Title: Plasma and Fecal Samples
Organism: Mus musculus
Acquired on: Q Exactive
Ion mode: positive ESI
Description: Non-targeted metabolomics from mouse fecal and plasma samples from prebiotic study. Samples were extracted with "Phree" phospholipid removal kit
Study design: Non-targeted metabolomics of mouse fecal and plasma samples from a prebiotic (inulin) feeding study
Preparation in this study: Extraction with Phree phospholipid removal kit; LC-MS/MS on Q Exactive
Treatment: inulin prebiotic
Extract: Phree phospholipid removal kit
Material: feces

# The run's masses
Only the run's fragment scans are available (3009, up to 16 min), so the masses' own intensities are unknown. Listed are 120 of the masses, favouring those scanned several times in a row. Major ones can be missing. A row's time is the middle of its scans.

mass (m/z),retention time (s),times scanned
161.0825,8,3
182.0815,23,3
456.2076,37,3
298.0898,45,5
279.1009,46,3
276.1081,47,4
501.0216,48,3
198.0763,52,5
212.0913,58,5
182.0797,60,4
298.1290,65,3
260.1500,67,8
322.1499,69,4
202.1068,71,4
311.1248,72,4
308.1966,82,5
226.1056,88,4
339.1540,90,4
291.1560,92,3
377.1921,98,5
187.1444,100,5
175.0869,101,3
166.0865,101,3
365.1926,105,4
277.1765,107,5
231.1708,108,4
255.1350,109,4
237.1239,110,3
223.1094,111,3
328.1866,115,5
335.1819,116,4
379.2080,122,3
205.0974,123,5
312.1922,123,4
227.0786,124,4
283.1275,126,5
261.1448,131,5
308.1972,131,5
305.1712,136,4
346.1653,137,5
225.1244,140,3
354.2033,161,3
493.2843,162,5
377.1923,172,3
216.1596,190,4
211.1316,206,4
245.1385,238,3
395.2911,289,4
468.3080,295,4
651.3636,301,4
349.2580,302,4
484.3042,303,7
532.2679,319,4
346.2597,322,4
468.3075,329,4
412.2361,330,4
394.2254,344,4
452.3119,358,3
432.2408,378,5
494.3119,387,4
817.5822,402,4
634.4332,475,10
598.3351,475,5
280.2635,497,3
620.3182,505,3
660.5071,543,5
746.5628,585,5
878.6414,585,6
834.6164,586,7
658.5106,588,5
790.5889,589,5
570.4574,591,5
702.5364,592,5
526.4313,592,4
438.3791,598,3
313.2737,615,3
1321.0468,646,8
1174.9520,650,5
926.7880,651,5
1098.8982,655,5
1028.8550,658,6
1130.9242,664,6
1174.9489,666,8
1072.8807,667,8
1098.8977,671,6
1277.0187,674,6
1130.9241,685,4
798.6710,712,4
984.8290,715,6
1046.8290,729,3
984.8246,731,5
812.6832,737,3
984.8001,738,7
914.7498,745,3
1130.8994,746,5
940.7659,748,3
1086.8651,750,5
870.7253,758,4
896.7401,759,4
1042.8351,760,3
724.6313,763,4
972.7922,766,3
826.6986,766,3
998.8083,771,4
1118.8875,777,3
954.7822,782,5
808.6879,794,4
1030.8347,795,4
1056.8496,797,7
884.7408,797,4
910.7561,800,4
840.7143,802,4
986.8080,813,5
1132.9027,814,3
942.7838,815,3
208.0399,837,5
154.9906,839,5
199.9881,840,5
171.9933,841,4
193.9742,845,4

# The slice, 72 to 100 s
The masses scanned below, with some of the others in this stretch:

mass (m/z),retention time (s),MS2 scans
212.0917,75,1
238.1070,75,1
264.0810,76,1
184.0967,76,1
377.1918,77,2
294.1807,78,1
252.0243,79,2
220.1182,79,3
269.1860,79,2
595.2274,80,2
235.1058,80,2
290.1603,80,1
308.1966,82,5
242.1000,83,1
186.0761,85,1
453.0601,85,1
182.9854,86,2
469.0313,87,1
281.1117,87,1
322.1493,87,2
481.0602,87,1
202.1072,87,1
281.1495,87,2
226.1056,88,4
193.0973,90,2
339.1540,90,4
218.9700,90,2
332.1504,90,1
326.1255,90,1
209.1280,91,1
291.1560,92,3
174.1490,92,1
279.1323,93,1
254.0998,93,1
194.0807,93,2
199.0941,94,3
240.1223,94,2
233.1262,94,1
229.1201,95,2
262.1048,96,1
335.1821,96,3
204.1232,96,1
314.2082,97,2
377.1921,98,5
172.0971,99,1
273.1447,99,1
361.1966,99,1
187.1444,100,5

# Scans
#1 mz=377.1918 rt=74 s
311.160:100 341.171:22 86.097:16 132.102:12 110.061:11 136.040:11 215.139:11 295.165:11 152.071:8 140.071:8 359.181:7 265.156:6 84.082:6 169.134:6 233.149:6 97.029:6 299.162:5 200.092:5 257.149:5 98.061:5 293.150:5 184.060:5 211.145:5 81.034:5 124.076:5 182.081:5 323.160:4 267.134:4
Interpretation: Ion formula probably C16H29N2O8+. Confidence 0.72.
Fragment ions:
  81.034: C5H5O+
  84.082: C5H10N+
  86.097: C5H12N+
  97.029: C5H5O2+
  98.061: C5H8NO+
  110.061: C6H8NO+
  124.076: C7H10NO+
  132.102: C6H14NO2+
  136.040: C7H6NO2+
  140.071: C7H10NO2+
  152.071: C8H10NO2+
  169.134: C9H17N2O+
  182.081: C9H12NO3+
  184.060: C8H10NO4+
  200.092: C9H14NO4+
  211.145: C11H19N2O2+
  215.139: C10H19N2O3+
  233.149: C10H21N2O4+
  257.149: C12H21N2O4+
  265.156: C14H21N2O3+
  267.134: C13H19N2O4+
  293.150: C15H21N2O4+
  295.165: C15H23N2O4+
  299.162: C14H23N2O5+
  311.160: C15H23N2O5+
  323.160: C16H23N2O5+
  341.171: C16H25N2O6+
  359.181: C16H27N2O7+

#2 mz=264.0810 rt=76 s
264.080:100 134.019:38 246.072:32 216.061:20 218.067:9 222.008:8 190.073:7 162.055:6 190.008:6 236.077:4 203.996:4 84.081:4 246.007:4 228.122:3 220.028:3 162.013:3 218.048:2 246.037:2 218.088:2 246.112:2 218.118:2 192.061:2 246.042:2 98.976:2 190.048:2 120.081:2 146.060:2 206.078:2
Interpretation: Precursor loses H2O to 246.072. By mass alone: 84.081 C5H10N+.

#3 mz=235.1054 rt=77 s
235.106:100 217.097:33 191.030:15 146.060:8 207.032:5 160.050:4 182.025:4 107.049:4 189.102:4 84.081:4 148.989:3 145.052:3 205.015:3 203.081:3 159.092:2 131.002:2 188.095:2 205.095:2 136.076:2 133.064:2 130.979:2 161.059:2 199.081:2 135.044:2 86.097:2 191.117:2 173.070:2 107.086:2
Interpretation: The ion is C10H16N2NaO3+. Another ion of the same compound would help confirm this.

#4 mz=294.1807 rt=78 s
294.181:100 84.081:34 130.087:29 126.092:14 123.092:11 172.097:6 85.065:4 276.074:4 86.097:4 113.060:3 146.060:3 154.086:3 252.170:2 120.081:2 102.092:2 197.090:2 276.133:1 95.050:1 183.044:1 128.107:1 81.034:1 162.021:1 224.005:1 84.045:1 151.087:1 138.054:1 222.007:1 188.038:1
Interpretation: Ion formula probably C15H24N3O3+. Another ion of the same compound would help confirm this. Confidence 0.59.
Fragment ions:
  84.081: C5H10N+
  85.065: C5H9O+
  86.097: C5H12N+
  102.092: C5H12NO+
  113.060: C6H9O2+
  120.081: C8H10N+
  123.092: C7H11N2+
  126.092: C7H12NO+
  130.087: C6H12NO2+
  146.060: C9H8NO+
  154.086: C8H12NO2+
  172.097: C8H14NO3+
  252.170: C13H22N3O2+
  294.181: C15H24N3O3+ (precursor)

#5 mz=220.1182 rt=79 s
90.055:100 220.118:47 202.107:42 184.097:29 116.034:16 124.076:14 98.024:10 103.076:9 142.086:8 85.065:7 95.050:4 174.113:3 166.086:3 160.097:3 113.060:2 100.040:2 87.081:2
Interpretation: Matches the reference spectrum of pantothenic acid. Formula C9H17NO5, ion [M+H]+, structure CC(C)(CO)C(O)C(=O)NCCC(=O)O. Belongs to Organic oxygen compounds > Organooxygen compounds.
Fragment ions:
  85.065: C5H9O+
  87.081: C5H11O+
  90.055: C3H8NO2+
  95.050: C6H7O+
  98.024: C4H4NO2+
  100.040: C4H6NO2+
  103.076: C5H11O2+ (*C(O)C(C)(C)CO)
  113.060: C6H9O2+
  116.034: C4H6NO3+ (*C(=O)NCCC(=O)O)
  124.076: C7H10NO+
  142.086: C7H12NO2+
  160.097: C7H14NO3+ (*CNC(=O)C(O)C(C)(C)CO)
  166.086: C9H12NO2+
  174.113: C8H16NO3+
  184.097: C9H14NO3+
  202.107: C9H16NO4+
  220.118: C9H18NO5+ (precursor)

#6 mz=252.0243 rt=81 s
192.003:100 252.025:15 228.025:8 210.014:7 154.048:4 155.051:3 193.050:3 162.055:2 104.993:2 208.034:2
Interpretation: Precursor loses C2H4O2 to 192.003. Candidate ion formulas, none certain: C5H12NNaO7P+ 0.56. If right, neutral C5H12NO7P, [M+Na]+. If C5H12NNaO7P+: fragment formulas: 210.014 C3H10NNaO6P+, 192.003 C3H8NNaO5P+, 154.048 C5H9NNaO3+.

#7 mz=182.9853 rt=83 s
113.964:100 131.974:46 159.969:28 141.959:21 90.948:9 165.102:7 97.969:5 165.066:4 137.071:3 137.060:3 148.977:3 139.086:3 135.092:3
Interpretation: Reads as inorganic or metal-containing ion. A better scan would help confirm this. Confidence 0.78.

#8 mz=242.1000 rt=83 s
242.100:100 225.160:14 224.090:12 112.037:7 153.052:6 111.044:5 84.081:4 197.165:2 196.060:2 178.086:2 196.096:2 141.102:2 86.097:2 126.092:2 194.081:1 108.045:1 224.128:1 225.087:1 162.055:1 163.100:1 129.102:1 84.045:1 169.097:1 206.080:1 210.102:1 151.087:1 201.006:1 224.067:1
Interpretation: Appears at about the same time as scan 5, and together they fit one molecule, C9H17NO5, as [M+H]+ there and [M+Na]+ here. The ion is then C9H17NNaO5+.
Fragment ions:
  84.045: C4H6NO+
  84.081: C5H10N+
  86.097: C5H12N+
  108.045: C6H6NO+
  111.044: C6H7O2+
  112.037: C3H7NNaO2+
  126.092: C7H12NO+
  153.052: C6H10NaO3+
  224.090: C9H15NNaO4+
  242.100: C9H17NNaO5+ (precursor)

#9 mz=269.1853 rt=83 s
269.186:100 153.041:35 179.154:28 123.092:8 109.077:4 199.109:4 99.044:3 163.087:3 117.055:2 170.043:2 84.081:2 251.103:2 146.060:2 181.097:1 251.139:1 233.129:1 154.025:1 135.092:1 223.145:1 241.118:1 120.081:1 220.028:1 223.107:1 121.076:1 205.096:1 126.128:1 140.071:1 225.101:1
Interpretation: By mass alone: 123.092 C7H11N2+, 117.055 C5H9O3+, 109.077 C6H9N2+, 99.044 C5H7O2+, 84.081 C5H10N+.

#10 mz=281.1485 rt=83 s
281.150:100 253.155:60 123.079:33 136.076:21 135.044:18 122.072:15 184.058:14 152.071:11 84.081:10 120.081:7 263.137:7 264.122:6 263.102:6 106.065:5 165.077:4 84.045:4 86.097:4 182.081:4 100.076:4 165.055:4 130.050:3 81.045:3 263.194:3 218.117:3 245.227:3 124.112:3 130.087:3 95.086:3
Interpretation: Ion C14H21N2O4+, likely [M+H]+ of C14H20N2O4; structure open. Confidence 0.78.
Fragment ions:
  81.045: C4H5N2+
  84.045: C4H6NO+
  84.081: C5H10N+
  86.097: C5H12N+
  95.086: C7H11+
  100.076: C5H10NO+
  106.065: C7H8N+
  120.081: C8H10N+
  124.112: C8H14N+
  130.050: C5H8NO3+
  130.087: C6H12NO2+
  135.044: C8H7O2+
  136.076: C8H10NO+
  152.071: C8H10NO2+
  165.055: C9H9O3+
  182.081: C9H12NO3+
  218.117: C13H16NO2+
  253.155: C13H21N2O3+
  281.150: C14H21N2O4+ (precursor)
Chance of each structure for C14H20N2O4 [M+H]+:
  2-(5-aminopentanoylamino)-3-(4-hydroxyphenyl)propanoic acid, NCCCCC(=O)NC(Cc1ccc(O)cc1)C(=O)O: 0.11
  6-amino-2-[[carboxy(phenyl)methyl]amino]hexanoic acid, NCCCCC(NC(C(=O)O)c1ccccc1)C(=O)O: 0.07
  not listed: 0.82

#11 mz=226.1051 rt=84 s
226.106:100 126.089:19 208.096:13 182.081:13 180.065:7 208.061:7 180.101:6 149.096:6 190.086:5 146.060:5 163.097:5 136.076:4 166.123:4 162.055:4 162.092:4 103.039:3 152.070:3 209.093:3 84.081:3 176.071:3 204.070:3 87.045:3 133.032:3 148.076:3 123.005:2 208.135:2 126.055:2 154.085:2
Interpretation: Ion formula probably C9H17NNaO4+.

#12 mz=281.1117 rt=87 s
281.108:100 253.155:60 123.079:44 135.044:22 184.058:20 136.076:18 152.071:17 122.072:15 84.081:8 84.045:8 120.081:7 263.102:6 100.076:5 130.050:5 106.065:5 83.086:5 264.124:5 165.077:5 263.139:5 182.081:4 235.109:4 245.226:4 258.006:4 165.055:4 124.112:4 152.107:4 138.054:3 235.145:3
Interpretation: Precursor loses H2O to 263.102. By mass alone: 136.076 C8H10NO+, 130.050 C5H8NO3+, 124.112 C8H14N+, 122.072 C6H8N3+, 120.081 C8H10N+, 106.065 C7H8N+, 100.076 C5H10NO+, 84.081 C5H10N+, 84.045 C4H6NO+, 83.086 C6H11+.

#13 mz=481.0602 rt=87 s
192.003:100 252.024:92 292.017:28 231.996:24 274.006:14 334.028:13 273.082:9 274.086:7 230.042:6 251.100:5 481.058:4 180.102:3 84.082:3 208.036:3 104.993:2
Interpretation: Candidate ion formulas, none certain: C15H22N4O8PS2+ 0.11.

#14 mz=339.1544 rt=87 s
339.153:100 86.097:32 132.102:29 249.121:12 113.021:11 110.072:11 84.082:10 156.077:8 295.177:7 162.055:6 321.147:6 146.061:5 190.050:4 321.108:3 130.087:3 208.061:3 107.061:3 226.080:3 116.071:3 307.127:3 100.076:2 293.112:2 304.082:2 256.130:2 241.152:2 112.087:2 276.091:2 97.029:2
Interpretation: By mass alone: 156.077 C6H10N3O2+, 132.102 C6H14NO2+, 130.087 C6H12NO2+, 116.071 C5H10NO2+, 112.087 C5H10N3+, 107.061 C6H7N2+, 100.076 C5H10NO+, 97.029 C5H5O2+, 86.097 C5H12N+, 84.082 C5H10N+. Candidate ion formulas, none certain: C16H23N2O6+ 0.46.

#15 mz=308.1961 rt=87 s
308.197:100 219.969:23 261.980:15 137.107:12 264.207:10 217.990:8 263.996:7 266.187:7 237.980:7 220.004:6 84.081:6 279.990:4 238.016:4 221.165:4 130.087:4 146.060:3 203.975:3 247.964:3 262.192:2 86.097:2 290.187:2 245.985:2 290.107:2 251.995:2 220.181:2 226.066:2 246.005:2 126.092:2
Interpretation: Ion C16H26N3O3+, likely [M+H]+ of C16H25N3O3; structure open.

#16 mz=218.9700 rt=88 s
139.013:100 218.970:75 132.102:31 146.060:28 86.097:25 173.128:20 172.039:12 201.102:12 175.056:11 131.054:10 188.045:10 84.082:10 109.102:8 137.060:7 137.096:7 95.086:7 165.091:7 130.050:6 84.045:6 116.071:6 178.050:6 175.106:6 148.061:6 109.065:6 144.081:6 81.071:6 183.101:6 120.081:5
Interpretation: Precursor loses SO3 to 139.013. By mass alone: 139.013 C5H3N2O3+.

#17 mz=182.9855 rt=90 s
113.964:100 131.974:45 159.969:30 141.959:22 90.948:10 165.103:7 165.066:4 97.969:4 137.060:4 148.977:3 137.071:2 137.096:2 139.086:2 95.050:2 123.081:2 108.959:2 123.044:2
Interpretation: Reads as inorganic or metal-containing ion. A better scan would help confirm this. Confidence 0.78.

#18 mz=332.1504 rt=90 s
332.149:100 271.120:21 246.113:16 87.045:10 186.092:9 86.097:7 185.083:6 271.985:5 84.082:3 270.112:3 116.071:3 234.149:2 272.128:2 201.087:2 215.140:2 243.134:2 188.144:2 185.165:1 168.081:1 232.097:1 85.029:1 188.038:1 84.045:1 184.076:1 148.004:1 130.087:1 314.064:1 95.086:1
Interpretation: Ion formula probably C18H22NO5+. Confidence 0.72.
Fragment ions:
  84.045: C4H6NO+
  84.082: C5H10N+
  85.029: C4H5O2+
  86.097: C5H12N+
  87.045: C4H7O2+
  95.086: C7H11+
  116.071: C5H10NO2+
  130.087: C6H12NO2+
  168.081: C12H10N+
  184.076: C12H10NO+
  185.083: C12H11NO+•
  186.092: C12H12NO+
  188.144: C13H18N+
  232.097: C13H14NO3+
  234.149: C14H20NO2+
  246.113: C14H16NO3+
  270.112: C16H16NO3+
  271.120: C16H17NO3+•
  272.128: C16H18NO3+
  332.149: C18H22NO5+ (precursor)

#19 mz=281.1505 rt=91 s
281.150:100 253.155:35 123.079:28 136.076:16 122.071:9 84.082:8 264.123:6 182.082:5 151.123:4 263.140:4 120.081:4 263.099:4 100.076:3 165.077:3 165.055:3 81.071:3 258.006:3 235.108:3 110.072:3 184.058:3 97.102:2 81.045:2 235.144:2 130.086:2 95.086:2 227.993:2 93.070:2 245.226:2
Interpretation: Ion C14H21N2O4+, likely [M+H]+ of C14H20N2O4; structure open. Confidence 0.76.
Fragment ions:
  81.045: C4H5N2+
  81.071: C6H9+
  84.082: C5H10N+
  93.070: C7H9+
  95.086: C7H11+
  97.102: C7H13+
  100.076: C5H10NO+
  120.081: C8H10N+
  130.086: C6H12NO2+
  136.076: C8H10NO+
  151.123: C9H15N2+
  165.055: C9H9O3+
  182.082: C9H12NO3+
  235.108: C12H15N2O3+
  235.144: C13H19N2O2+
  253.155: C13H21N2O3+
  263.140: C14H19N2O3+
  264.123: C14H18NO4+
  281.150: C14H21N2O4+ (precursor)
Chance of each structure for C14H20N2O4 [M+H]+:
  2-(5-aminopentanoylamino)-3-(4-hydroxyphenyl)propanoic acid, NCCCCC(=O)NC(Cc1ccc(O)cc1)C(=O)O: 0.11
  6-amino-2-[[carboxy(phenyl)methyl]amino]hexanoic acid, NCCCCC(NC(C(=O)O)c1ccccc1)C(=O)O: 0.07
  not listed: 0.82

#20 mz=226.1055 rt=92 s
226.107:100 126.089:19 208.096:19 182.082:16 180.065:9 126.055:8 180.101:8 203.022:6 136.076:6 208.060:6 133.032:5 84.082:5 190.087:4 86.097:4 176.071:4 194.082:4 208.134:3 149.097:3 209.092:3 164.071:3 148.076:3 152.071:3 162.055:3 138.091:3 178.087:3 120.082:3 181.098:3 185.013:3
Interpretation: Ion formula probably C9H17NNaO4+.

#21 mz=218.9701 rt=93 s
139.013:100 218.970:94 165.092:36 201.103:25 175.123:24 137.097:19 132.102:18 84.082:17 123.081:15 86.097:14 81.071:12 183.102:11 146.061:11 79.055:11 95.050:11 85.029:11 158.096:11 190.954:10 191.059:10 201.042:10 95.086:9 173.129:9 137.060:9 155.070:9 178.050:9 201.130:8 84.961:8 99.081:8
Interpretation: Precursor loses SO3 to 139.013. By mass alone: 139.013 C5H3N2O3+.

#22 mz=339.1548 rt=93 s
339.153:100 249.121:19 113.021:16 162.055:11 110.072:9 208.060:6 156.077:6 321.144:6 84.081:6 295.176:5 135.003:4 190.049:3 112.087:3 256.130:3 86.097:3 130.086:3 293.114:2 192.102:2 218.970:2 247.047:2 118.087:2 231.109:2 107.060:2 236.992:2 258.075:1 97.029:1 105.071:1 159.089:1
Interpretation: Precursor loses H2O to 321.144, C2H6O to 293.114. By mass alone: 118.087 C5H12NO2+, 112.087 C5H10N3+, 107.060 C6H7N2+, 97.029 C5H5O2+, 86.097 C5H12N+, 84.081 C5H10N+.

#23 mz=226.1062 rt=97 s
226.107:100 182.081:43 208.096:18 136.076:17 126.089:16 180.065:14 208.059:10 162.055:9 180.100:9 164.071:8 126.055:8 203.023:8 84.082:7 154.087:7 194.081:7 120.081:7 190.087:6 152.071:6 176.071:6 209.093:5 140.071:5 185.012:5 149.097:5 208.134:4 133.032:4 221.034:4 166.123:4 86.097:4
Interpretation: Ion formula probably C9H17NNaO4+.

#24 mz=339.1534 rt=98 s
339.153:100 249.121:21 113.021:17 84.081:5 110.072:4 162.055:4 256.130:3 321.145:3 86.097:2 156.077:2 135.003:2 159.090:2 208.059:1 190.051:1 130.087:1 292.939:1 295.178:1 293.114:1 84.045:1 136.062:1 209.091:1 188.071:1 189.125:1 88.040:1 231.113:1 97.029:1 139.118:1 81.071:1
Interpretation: By mass alone: 156.077 C6H10N3O2+, 130.087 C6H12NO2+, 86.097 C5H12N+, 84.081 C5H10N+, 84.045 C4H6NO+.

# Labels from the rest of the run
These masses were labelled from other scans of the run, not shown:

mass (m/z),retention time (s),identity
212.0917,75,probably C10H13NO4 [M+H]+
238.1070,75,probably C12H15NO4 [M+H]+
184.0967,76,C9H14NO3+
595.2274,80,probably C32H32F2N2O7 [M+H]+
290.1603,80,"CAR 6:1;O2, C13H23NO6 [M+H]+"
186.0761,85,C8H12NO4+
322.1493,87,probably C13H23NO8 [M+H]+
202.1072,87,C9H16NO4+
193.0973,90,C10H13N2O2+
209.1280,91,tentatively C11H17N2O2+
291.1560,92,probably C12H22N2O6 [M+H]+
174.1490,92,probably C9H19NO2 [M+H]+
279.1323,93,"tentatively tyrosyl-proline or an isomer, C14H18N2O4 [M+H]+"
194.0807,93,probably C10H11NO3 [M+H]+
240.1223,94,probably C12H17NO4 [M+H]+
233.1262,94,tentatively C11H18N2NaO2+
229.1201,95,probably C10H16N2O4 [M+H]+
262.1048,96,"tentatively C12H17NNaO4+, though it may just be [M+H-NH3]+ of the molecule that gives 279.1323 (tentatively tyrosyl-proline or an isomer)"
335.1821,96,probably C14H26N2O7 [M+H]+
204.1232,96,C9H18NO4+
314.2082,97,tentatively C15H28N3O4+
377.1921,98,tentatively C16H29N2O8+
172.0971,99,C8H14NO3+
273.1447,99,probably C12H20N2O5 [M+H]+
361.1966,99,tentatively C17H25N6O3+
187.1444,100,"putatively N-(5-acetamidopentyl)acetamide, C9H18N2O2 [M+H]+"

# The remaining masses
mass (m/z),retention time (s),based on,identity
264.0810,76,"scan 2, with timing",probably [M+2Na-H]+ of the molecule that gives 220.1182 (putatively pantothenic acid)
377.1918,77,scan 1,tentatively C16H29N2O8+
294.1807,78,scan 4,tentatively C15H24N3O3+
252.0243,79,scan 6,unlabelled
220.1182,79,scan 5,"putatively pantothenic acid, C9H17NO5 [M+H]+"
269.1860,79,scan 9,unlabelled
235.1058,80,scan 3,probably C10H16N2NaO3+
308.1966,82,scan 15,probably C16H25N3O3 [M+H]+
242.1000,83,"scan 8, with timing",probably [M+Na]+ of the molecule that gives 220.1182 (putatively pantothenic acid)
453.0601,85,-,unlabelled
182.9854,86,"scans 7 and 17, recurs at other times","probably an inorganic or metal-containing ion (perhaps background, or a peak's tail)"
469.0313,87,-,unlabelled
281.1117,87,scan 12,unlabelled
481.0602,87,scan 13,unlabelled
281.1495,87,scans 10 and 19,probably C14H20N2O4 [M+H]+
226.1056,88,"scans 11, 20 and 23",tentatively C9H17NNaO4+
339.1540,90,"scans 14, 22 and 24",unlabelled
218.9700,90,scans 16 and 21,unlabelled
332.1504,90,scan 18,tentatively C18H22NO5+
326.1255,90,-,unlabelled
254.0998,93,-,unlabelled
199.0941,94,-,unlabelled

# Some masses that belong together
- At 79 s, 3 masses probably come from one molecule, putatively pantothenic acid (C9H17NO5): 220.1182 [M+H]+, 242.1000 [M+Na]+ and 264.0810 [M+2Na-H]+.